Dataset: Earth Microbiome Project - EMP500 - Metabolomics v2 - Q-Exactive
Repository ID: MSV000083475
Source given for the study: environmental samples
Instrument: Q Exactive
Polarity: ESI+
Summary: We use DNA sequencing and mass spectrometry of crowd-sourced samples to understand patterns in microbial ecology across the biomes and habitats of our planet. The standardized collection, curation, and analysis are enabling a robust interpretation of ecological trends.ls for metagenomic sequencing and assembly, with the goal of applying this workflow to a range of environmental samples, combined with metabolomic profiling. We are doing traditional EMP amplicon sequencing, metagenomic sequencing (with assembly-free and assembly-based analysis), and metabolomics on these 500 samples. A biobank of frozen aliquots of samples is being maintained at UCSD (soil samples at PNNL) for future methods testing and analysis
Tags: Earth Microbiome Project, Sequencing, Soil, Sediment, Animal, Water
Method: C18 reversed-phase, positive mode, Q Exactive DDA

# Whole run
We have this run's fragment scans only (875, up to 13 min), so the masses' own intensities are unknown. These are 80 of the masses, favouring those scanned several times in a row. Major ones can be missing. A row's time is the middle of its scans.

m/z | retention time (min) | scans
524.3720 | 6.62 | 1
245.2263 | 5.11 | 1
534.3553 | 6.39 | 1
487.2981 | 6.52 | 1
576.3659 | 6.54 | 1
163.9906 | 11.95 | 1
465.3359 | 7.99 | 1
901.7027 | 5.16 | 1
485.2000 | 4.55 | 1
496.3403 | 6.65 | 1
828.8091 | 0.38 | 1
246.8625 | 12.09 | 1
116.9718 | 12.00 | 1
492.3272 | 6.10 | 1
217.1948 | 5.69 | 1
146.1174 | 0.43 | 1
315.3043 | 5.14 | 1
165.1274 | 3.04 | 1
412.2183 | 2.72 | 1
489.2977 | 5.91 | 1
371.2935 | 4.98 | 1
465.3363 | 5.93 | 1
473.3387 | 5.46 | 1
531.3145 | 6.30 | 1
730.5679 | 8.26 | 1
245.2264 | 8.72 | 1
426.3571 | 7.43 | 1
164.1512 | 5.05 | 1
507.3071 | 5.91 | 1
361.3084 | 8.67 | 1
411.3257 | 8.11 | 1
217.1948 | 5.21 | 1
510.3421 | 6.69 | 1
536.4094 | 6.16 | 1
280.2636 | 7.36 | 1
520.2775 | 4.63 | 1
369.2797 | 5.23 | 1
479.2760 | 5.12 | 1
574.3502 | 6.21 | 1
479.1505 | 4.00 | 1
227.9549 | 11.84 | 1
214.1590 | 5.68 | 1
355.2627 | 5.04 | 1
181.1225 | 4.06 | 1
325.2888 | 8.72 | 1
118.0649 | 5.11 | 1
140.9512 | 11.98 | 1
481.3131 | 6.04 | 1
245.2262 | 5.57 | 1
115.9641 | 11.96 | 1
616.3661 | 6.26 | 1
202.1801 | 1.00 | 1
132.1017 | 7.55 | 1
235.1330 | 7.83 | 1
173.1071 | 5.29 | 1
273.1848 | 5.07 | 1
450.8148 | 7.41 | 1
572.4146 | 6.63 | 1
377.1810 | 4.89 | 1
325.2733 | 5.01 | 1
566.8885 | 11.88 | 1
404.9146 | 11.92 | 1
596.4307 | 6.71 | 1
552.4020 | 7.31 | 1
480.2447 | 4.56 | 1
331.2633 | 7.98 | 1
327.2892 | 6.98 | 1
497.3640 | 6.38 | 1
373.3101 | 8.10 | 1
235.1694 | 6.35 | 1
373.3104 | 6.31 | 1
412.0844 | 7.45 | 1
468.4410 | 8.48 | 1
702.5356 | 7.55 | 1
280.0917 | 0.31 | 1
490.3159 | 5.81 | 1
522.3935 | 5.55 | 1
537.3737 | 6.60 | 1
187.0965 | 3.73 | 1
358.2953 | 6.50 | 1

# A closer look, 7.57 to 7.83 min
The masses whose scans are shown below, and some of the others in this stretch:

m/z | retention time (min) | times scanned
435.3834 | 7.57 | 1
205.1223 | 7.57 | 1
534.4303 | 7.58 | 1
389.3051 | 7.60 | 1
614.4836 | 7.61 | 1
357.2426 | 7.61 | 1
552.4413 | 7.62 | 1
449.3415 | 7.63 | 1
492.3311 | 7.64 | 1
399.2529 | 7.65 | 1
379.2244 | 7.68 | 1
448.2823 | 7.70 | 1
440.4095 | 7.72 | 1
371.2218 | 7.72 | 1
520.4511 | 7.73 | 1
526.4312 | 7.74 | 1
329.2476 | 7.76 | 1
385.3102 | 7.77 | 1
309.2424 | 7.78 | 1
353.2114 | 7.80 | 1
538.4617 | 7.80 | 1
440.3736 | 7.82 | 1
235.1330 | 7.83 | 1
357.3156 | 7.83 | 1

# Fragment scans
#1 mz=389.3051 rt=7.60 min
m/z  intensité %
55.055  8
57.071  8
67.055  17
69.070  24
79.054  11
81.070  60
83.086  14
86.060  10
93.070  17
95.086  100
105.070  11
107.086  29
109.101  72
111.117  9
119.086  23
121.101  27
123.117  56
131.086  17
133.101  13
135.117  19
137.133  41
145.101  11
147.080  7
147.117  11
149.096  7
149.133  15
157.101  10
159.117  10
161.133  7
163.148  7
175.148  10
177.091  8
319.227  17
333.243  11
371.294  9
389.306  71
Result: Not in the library, but it fragments like Alpha-Boswellic acid (CC1(C)CCC2(C)CCC3(C)C(=CCC4C5(C)CCC(O)C(C)(C(=O)O)C5CCC43C)C2C1) offset by -68.0626 = -C5H8. That gives C25H40O3 ([M+H]+). The scaffold is a hypothesis.
Peak assignments:
- 55.055 C4H7+
- 57.071 C4H9+
- 67.055 C5H7+
- 69.070 C5H9+
- 79.054 C6H7+
- 81.070 C6H9+
- 83.086 C6H11+
- 93.070 C7H9+
- 95.086 C7H11+
- 105.070 C8H9+
- 107.086 C8H11+
- 109.101 C8H13+
- 111.117 C8H15+
- 119.086 C9H11+
- 123.117 C9H15+
- 133.101 C10H13+
- 137.133 C10H17+
- 145.101 C11H13+
- 147.117 C11H15+
- 149.133 C11H17+
- 159.117 C12H15+
- 161.133 C12H17+
- 163.148 C12H19+
- 175.148 C13H19+
- 371.294 C25H39O2+ (loss of H2O)
- 389.306 precursor

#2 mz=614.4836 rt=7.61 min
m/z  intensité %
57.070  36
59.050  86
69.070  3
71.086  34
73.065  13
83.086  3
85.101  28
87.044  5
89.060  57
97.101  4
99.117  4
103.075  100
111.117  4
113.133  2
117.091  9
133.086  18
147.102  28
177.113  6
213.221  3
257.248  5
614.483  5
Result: [M+NH4]+ of C31H64O10; a weak lead is CCCCCCCCCCCCOCCOCCOCCOCCOCCOCCOCCOCCOCCOC or something close to it. Likely class: Organooxygen compounds.
Peak assignments:
- 57.070 C4H9+
- 59.050 C3H7O+
- 71.086 C5H11+
- 73.065 C4H9O+
- 85.101 C6H13+
- 87.044 C4H7O2+
- 89.060 C4H9O2+
- 103.075 C5H11O2+
- 111.117 C8H15+
- 117.091 C6H13O2+
- 133.086 C6H13O3+
- 147.102 C7H15O3+
- 177.113 C8H17O4+
- 257.248 C16H33O2+
- 614.483 precursor

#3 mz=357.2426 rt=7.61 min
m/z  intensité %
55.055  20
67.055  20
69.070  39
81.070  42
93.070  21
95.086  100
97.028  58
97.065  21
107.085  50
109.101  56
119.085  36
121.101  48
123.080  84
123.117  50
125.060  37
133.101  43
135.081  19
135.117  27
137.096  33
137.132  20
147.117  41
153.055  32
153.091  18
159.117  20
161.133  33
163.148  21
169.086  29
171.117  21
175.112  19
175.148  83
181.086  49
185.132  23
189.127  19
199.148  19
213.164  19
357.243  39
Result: Tentative composition C23H33O3+.
Peak assignments:
- 55.055 C4H7+
- 67.055 C5H7+
- 69.070 C5H9+
- 81.070 C6H9+
- 93.070 C7H9+
- 95.086 C7H11+
- 97.028 C5H5O2+
- 97.065 C6H9O+
- 107.085 C8H11+
- 109.101 C8H13+
- 119.085 C9H11+
- 123.080 C8H11O+
- 123.117 C9H15+
- 125.060 C7H9O2+
- 133.101 C10H13+
- 135.081 C9H11O+
- 137.096 C9H13O+
- 137.132 C10H17+
- 147.117 C11H15+
- 153.055 C8H9O3+
- 153.091 C9H13O2+
- 159.117 C12H15+ (loss of C11H18O3)
- 161.133 C12H17+ (loss of C11H16O3)
- 163.148 C12H19+ (loss of C11H14O3)
- 169.086 C9H13O3+ (loss of C14H20)
- 171.117 C13H15+ (loss of C10H18O3)
- 175.112 C12H15O+ (loss of C11H18O2)
- 175.148 C13H19+ (loss of C10H14O3)
- 181.086 C10H13O3+ (loss of C13H20)
- 185.132 C14H17+ (loss of C9H16O3)
- 189.127 C13H17O+ (loss of C10H16O2)
- 199.148 C15H19+ (loss of C8H14O3)
- 213.164 C16H21+ (loss of C7H12O3)
- 357.243 precursor

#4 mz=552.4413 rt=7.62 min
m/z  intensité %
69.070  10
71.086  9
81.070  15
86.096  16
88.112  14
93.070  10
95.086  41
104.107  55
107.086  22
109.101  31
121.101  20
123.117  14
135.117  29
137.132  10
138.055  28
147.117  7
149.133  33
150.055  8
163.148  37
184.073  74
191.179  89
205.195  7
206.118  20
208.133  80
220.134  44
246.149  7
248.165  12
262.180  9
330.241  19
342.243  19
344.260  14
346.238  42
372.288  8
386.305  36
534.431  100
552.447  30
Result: Formula only (level 4): ion C36H58NO3+; adduct uncertain.
Peak assignments:
- 69.070 C5H9+
- 71.086 C5H11+
- 81.070 C6H9+
- 86.096 C5H12N+
- 88.112 C5H14N+
- 93.070 C7H9+
- 95.086 C7H11+
- 104.107 C5H14NO+
- 107.086 C8H11+
- 109.101 C8H13+
- 123.117 C9H15+
- 137.132 C10H17+
- 138.055 C7H8NO2+
- 147.117 C11H15+
- 149.133 C11H17+
- 150.055 C8H8NO2+
- 163.148 C12H19+
- 191.179 C14H23+
- 205.195 C15H25+
- 206.118 C12H16NO2+
- 208.133 C12H18NO2+
- 220.134 C13H18NO2+
- 246.149 C15H20NO2+
- 248.165 C15H22NO2+
- 262.180 C16H24NO2+
- 342.243 C22H32NO2+
- 346.238 C21H32NO3+
- 372.288 C24H38NO2+ (loss of C12H20O)
- 386.305 C25H40NO2+ (loss of C11H18O)
- 534.431 C36H56NO2+ (loss of H2O)
- 552.447 precursor

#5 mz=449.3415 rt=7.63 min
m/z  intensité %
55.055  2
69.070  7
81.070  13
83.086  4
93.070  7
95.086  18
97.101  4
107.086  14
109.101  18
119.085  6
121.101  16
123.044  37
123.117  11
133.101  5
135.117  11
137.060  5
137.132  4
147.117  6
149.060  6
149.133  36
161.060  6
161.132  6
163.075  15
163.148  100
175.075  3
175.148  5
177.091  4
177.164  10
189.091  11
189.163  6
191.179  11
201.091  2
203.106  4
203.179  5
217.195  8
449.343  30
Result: Tentative composition C31H45O2+. Likely class: Prenol lipids.
Peak assignments:
- 69.070 C5H9+
- 81.070 C6H9+
- 93.070 C7H9+
- 95.086 C7H11+
- 107.086 C8H11+
- 109.101 C8H13+
- 119.085 C9H11+
- 123.044 C7H7O2+
- 123.117 C9H15+
- 133.101 C10H13+
- 137.060 C8H9O2+
- 137.132 C10H17+
- 147.117 C11H15+
- 149.060 C9H9O2+
- 149.133 C11H17+
- 161.060 C10H9O2+
- 161.132 C12H17+
- 163.075 C10H11O2+
- 163.148 C12H19+
- 175.148 C13H19+
- 177.164 C13H21+
- 189.091 C12H13O2+
- 189.163 C14H21+
- 191.179 C14H23+
- 203.106 C13H15O2+
- 203.179 C15H23+
- 217.195 C16H25+
- 449.343 precursor

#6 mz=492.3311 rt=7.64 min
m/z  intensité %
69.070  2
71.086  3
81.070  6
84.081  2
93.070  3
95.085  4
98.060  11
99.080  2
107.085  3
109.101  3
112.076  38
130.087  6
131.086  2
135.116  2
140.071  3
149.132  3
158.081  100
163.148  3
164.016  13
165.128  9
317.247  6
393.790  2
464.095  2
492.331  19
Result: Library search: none. Tentative formulas, best first: C28H46NO6+, score 0.78. Assuming C28H46NO6+: fragment formulas: 317.247 C21H33O2+, 165.128 C11H17O+, 158.081 C7H12NO3+, 130.087 C6H12NO2+, 112.076 C6H10NO+, 98.060 C5H8NO+, 81.070 C6H9+.

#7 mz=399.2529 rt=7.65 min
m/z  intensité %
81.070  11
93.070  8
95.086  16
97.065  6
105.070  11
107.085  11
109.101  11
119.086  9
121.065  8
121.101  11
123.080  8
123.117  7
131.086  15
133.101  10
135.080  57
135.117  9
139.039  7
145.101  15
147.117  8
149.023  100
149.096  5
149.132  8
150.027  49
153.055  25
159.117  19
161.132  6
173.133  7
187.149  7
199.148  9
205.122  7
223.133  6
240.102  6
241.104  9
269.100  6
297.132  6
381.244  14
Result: [M+H]+ of C25H34O4; best candidate, uncertain: CC(=CCCc1ccoc1)CCC=C(C)CCCC(C)=Cc1oc(O)c(C)c1O.
Peak assignments:
- 81.070 C6H9+
- 93.070 C7H9+
- 95.086 C7H11+
- 97.065 C6H9O+
- 105.070 C8H9+
- 107.085 C8H11+
- 109.101 C8H13+
- 119.086 C9H11+
- 121.065 C8H9O+
- 123.080 C8H11O+
- 123.117 C9H15+
- 131.086 C10H11+
- 133.101 C10H13+
- 135.080 C9H11O+
- 139.039 C7H7O3+
- 145.101 C11H13+
- 147.117 C11H15+
- 149.023 C8H5O3+
- 149.096 C10H13O+
- 149.132 C11H17+
- 153.055 C8H9O3+
- 159.117 C12H15+
- 161.132 C12H17+
- 173.133 C13H17+
- 187.149 C14H19+
- 199.148 C15H19+
- 205.122 C13H17O2+ (loss of C12H18O2)
- 223.133 C13H19O3+ (loss of C12H16O)
- 381.244 C25H33O3+ (loss of H2O)
Candidates for C25H34O4 [M+H]+, with the chance of each:
- 0.60 CC(=CCCc1ccoc1)CCC=C(C)CCCC(C)=Cc1oc(O)c(C)c1O
- 0.40 something else

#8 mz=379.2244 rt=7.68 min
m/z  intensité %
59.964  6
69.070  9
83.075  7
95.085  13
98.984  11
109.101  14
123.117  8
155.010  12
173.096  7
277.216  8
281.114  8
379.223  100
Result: Tentative composition C23H32NaO3+. This ion alone may not settle the call.
Peak assignments:
- 69.070 C5H9+
- 95.085 C7H11+
- 109.101 C8H13+
- 123.117 C9H15+
- 173.096 C12H13O+
- 277.216 C18H29O2+ (loss of C5H3NaO)
- 281.114 C16H18NaO3+ (loss of C7H14)
- 379.223 precursor

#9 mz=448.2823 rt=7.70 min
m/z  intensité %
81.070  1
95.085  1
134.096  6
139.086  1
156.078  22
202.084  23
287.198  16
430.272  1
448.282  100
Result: Ion C27H39NNaO3+, likely [M+Na]+ of C27H39NO3; structure open.
Peak assignments:
- 134.096 C9H12N+
- 156.078 C9H11NNa+
- 202.084 C10H13NNaO2+
- 287.198 C17H28NaO2+ (loss of C10H11NO)
- 430.272 C27H37NNaO2+ (loss of H2O)
- 448.282 precursor
Candidates for C27H39NO3 [M+Na]+, with the chance of each:
- 0.26 Spongidepsin, C#CCCCC1CC(C)CCC(C)CC(C)C(=O)N(C)C(Cc2ccccc2)C(=O)O1
- 0.74 something else

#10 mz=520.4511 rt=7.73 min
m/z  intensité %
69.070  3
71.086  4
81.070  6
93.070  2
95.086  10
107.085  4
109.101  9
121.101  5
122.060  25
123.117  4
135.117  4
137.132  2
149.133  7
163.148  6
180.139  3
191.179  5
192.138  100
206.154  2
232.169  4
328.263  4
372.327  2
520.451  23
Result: Ion C36H58NO+, likely [M+H]+ of C36H57NO; structure open.
Peak assignments:
- 71.086 C5H11+
- 81.070 C6H9+
- 95.086 C7H11+
- 107.085 C8H11+
- 109.101 C8H13+
- 122.060 C7H8NO+
- 149.133 C11H17+
- 163.148 C12H19+
- 191.179 C14H23+
- 192.138 C12H18NO+
- 232.169 C15H22NO+
- 520.451 precursor

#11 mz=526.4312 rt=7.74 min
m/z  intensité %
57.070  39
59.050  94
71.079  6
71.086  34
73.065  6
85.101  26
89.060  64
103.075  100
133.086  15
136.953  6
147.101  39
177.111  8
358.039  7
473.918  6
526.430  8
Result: [M+NH4]+ of C27H56O8; a weak lead is CCCCCCCCCCCCOCCOCCOCCOCCOCCOCCOCCOC or something close to it. Likely class: Organooxygen compounds.
Peak assignments:
- 57.070 C4H9+
- 59.050 C3H7O+
- 71.086 C5H11+
- 73.065 C4H9O+
- 85.101 C6H13+
- 103.075 C5H11O2+
- 147.101 C7H15O3+
- 526.430 precursor

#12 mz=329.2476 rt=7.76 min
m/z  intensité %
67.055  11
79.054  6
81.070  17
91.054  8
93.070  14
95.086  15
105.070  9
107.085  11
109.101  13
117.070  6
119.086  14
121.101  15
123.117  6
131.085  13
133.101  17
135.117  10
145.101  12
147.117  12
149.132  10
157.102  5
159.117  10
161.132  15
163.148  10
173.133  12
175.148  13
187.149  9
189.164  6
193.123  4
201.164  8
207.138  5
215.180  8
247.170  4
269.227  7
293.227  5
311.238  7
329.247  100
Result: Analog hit: FA 22:5 | [M+H]+ | delta -2.0157 | -H2. Formula C22H32O2, [M+H]+. Likely change: two fewer hydrogens (one more ring or double bond). The link is tentative.
Peak assignments:
- 79.054 C6H7+
- 81.070 C6H9+
- 91.054 C7H7+
- 93.070 C7H9+
- 95.086 C7H11+
- 105.070 C8H9+
- 107.085 C8H11+
- 109.101 C8H13+
- 117.070 C9H9+
- 119.086 C9H11+
- 123.117 C9H15+
- 131.085 C10H11+ (loss of C12H22O2)
- 133.101 C10H13+ (loss of C12H20O2)
- 145.101 C11H13+ (loss of C11H20O2)
- 147.117 C11H15+ (loss of C11H18O2)
- 149.132 C11H17+ (loss of C11H16O2)
- 157.102 C12H13+ (loss of C10H20O2)
- 159.117 C12H15+ (loss of C10H18O2)
- 161.132 C12H17+ (loss of C10H16O2)
- 163.148 C12H19+ (loss of C10H14O2)
- 173.133 C13H17+ (loss of C9H16O2)
- 175.148 C13H19+ (loss of C9H14O2)
- 187.149 C14H19+ (loss of C8H14O2)
- 189.164 C14H21+ (loss of C8H12O2)
- 193.123 C12H17O2+ (loss of C10H16)
- 201.164 C15H21+ (loss of C7H12O2)
- 207.138 C13H19O2+ (loss of C9H14)
- 215.180 C16H23+ (loss of C6H10O2)
- 247.170 C16H23O2+ (loss of C6H10)
- 311.238 C22H31O+ (loss of H2O)
- 329.247 precursor

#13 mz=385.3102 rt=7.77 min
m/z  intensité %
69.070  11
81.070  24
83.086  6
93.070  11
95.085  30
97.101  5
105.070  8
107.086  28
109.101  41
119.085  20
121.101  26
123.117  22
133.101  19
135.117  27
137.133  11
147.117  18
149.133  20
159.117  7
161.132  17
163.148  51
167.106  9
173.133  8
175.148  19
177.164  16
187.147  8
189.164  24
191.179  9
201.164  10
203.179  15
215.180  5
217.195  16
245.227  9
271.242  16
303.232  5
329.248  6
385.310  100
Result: The ion is C26H41O2+. Likely class: Steroids and steroid derivatives.
Peak assignments:
- 69.070 C5H9+
- 81.070 C6H9+
- 83.086 C6H11+
- 93.070 C7H9+
- 95.085 C7H11+
- 97.101 C7H13+
- 105.070 C8H9+
- 107.086 C8H11+
- 109.101 C8H13+
- 119.085 C9H11+
- 123.117 C9H15+
- 133.101 C10H13+
- 137.133 C10H17+
- 147.117 C11H15+
- 149.133 C11H17+
- 159.117 C12H15+
- 161.132 C12H17+
- 163.148 C12H19+
- 167.106 C10H15O2+
- 173.133 C13H17+
- 175.148 C13H19+
- 177.164 C13H21+
- 187.147 C14H19+ (loss of C12H22O2)
- 189.164 C14H21+ (loss of C12H20O2)
- 191.179 C14H23+ (loss of C12H18O2)
- 201.164 C15H21+ (loss of C11H20O2)
- 203.179 C15H23+ (loss of C11H18O2)
- 215.180 C16H23+ (loss of C10H18O2)
- 217.195 C16H25+ (loss of C10H16O2)
- 245.227 C18H29+ (loss of C8H12O2)
- 271.242 C20H31+ (loss of C6H10O2)
- 303.232 C20H31O2+ (loss of C6H10)
- 329.248 C22H33O2+ (loss of C4H8)
- 385.310 precursor

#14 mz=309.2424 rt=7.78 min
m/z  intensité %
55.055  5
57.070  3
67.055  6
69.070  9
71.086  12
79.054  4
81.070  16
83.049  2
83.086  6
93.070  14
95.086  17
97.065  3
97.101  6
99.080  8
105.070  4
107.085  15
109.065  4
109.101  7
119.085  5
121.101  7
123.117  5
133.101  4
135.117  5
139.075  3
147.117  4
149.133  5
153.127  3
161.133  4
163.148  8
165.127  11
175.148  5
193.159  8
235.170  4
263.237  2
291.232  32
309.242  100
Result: The ion is C19H33O3+.
Peak assignments:
- 55.055 C4H7+
- 57.070 C4H9+
- 67.055 C5H7+
- 69.070 C5H9+
- 71.086 C5H11+
- 79.054 C6H7+
- 81.070 C6H9+
- 83.049 C5H7O+
- 83.086 C6H11+
- 93.070 C7H9+
- 95.086 C7H11+
- 97.065 C6H9O+
- 97.101 C7H13+
- 99.080 C6H11O+
- 105.070 C8H9+
- 107.085 C8H11+
- 109.065 C7H9O+
- 109.101 C8H13+
- 119.085 C9H11+ (loss of C10H22O3)
- 123.117 C9H15+ (loss of C10H18O3)
- 133.101 C10H13+ (loss of C9H20O3)
- 139.075 C8H11O2+ (loss of C11H22O)
- 147.117 C11H15+ (loss of C8H18O3)
- 149.133 C11H17+ (loss of C8H16O3)
- 153.127 C10H17O+ (loss of C9H16O2)
- 161.133 C12H17+ (loss of C7H16O3)
- 163.148 C12H19+ (loss of C7H14O3)
- 165.127 C11H17O+ (loss of C8H16O2)
- 175.148 C13H19+ (loss of C6H14O3)
- 193.159 C13H21O+ (loss of C6H12O2)
- 235.170 C15H23O2+ (loss of C4H10O)
- 263.237 C18H31O+ (loss of CH2O2)
- 291.232 C19H31O2+ (loss of H2O)
- 309.242 precursor

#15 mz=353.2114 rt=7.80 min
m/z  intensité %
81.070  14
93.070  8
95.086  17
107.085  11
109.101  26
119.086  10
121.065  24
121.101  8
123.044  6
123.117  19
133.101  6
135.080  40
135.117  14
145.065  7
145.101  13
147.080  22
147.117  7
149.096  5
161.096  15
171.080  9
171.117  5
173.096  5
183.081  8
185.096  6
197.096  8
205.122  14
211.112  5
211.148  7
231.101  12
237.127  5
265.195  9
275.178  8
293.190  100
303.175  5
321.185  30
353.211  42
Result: The ion is C23H29O3+.
Peak assignments:
- 81.070 C6H9+
- 93.070 C7H9+
- 95.086 C7H11+
- 107.085 C8H11+
- 109.101 C8H13+
- 119.086 C9H11+
- 121.065 C8H9O+
- 123.044 C7H7O2+
- 123.117 C9H15+
- 133.101 C10H13+
- 135.080 C9H11O+
- 145.065 C10H9O+
- 145.101 C11H13+
- 147.080 C10H11O+
- 147.117 C11H15+
- 149.096 C10H13O+
- 161.096 C11H13O+ (loss of C12H16O2)
- 171.080 C12H11O+ (loss of C11H18O2)
- 171.117 C13H15+ (loss of C10H14O3)
- 173.096 C12H13O+ (loss of C11H16O2)
- 183.081 C13H11O+ (loss of C10H18O2)
- 185.096 C13H13O+ (loss of C10H16O2)
- 197.096 C14H13O+ (loss of C9H16O2)
- 205.122 C13H17O2+ (loss of C10H12O)
- 211.112 C15H15O+ (loss of C8H14O2)
- 211.148 C16H19+ (loss of C7H10O3)
- 231.101 C14H15O3+ (loss of C9H14)
- 237.127 C17H17O+ (loss of C6H12O2)
- 265.195 C20H25+ (loss of C3H4O3)
- 275.178 C21H23+ (loss of C2H6O3)
- 293.190 C21H25O+ (loss of C2H4O2)
- 303.175 C22H23O+
- 321.185 C22H25O2+ (loss of CH4O)
- 353.211 precursor

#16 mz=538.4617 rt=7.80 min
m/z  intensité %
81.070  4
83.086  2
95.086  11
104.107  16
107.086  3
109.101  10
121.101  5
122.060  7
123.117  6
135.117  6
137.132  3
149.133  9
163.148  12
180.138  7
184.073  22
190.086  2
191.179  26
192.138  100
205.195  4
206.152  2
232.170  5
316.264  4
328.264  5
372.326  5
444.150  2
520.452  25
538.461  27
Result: The ion is C36H60NO2+.
Peak assignments:
- 95.086 C7H11+
- 104.107 C5H14NO+
- 109.101 C8H13+
- 122.060 C7H8NO+
- 123.117 C9H15+
- 149.133 C11H17+
- 163.148 C12H19+
- 180.138 C11H18NO+
- 191.179 C14H23+
- 192.138 C12H18NO+
- 205.195 C15H25+
- 232.170 C15H22NO+
- 328.264 C22H34NO+
- 372.326 C25H42NO+ (loss of C11H18O)
- 520.452 C36H58NO+ (loss of H2O)
- 538.461 precursor

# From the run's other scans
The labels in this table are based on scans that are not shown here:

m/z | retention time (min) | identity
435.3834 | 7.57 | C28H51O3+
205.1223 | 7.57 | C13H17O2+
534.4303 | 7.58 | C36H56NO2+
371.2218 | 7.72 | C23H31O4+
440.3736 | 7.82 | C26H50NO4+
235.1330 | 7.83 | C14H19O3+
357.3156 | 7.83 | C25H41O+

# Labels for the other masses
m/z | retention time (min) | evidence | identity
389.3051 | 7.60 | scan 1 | probably C25H40O3 [M+H]+
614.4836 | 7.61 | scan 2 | tentatively CCCCCCCCCCCCOCCOCCOCCOCCOCCOCCOCCOCCOCCOC or an isomer, C31H64O10 [M+NH4]+, usually a lab contaminant
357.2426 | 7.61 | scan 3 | tentatively C23H33O3+
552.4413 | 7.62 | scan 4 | C36H58NO3+
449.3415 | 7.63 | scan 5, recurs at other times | tentatively C31H45O2+ (perhaps background, or a peak's tail)
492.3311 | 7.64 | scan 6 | unlabelled
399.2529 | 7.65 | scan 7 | tentatively CC(=CCCc1ccoc1)CCC=C(C)CCCC(C)=Cc1oc(O)c(C)c1O, C25H34O4 [M+H]+
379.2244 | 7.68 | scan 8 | tentatively C23H32NaO3+
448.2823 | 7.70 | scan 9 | probably C27H39NO3 [M+Na]+
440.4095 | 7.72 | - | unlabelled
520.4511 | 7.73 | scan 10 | probably C36H57NO [M+H]+
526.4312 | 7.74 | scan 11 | tentatively CCCCCCCCCCCCOCCOCCOCCOCCOCCOCCOCCOC or an isomer, C27H56O8 [M+NH4]+, usually a lab contaminant
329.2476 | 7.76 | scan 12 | probably C22H32O2 [M+H]+
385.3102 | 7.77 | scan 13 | C26H41O2+
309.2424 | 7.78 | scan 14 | C19H33O3+
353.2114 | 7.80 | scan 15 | C23H29O3+
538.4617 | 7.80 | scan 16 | C36H60NO2+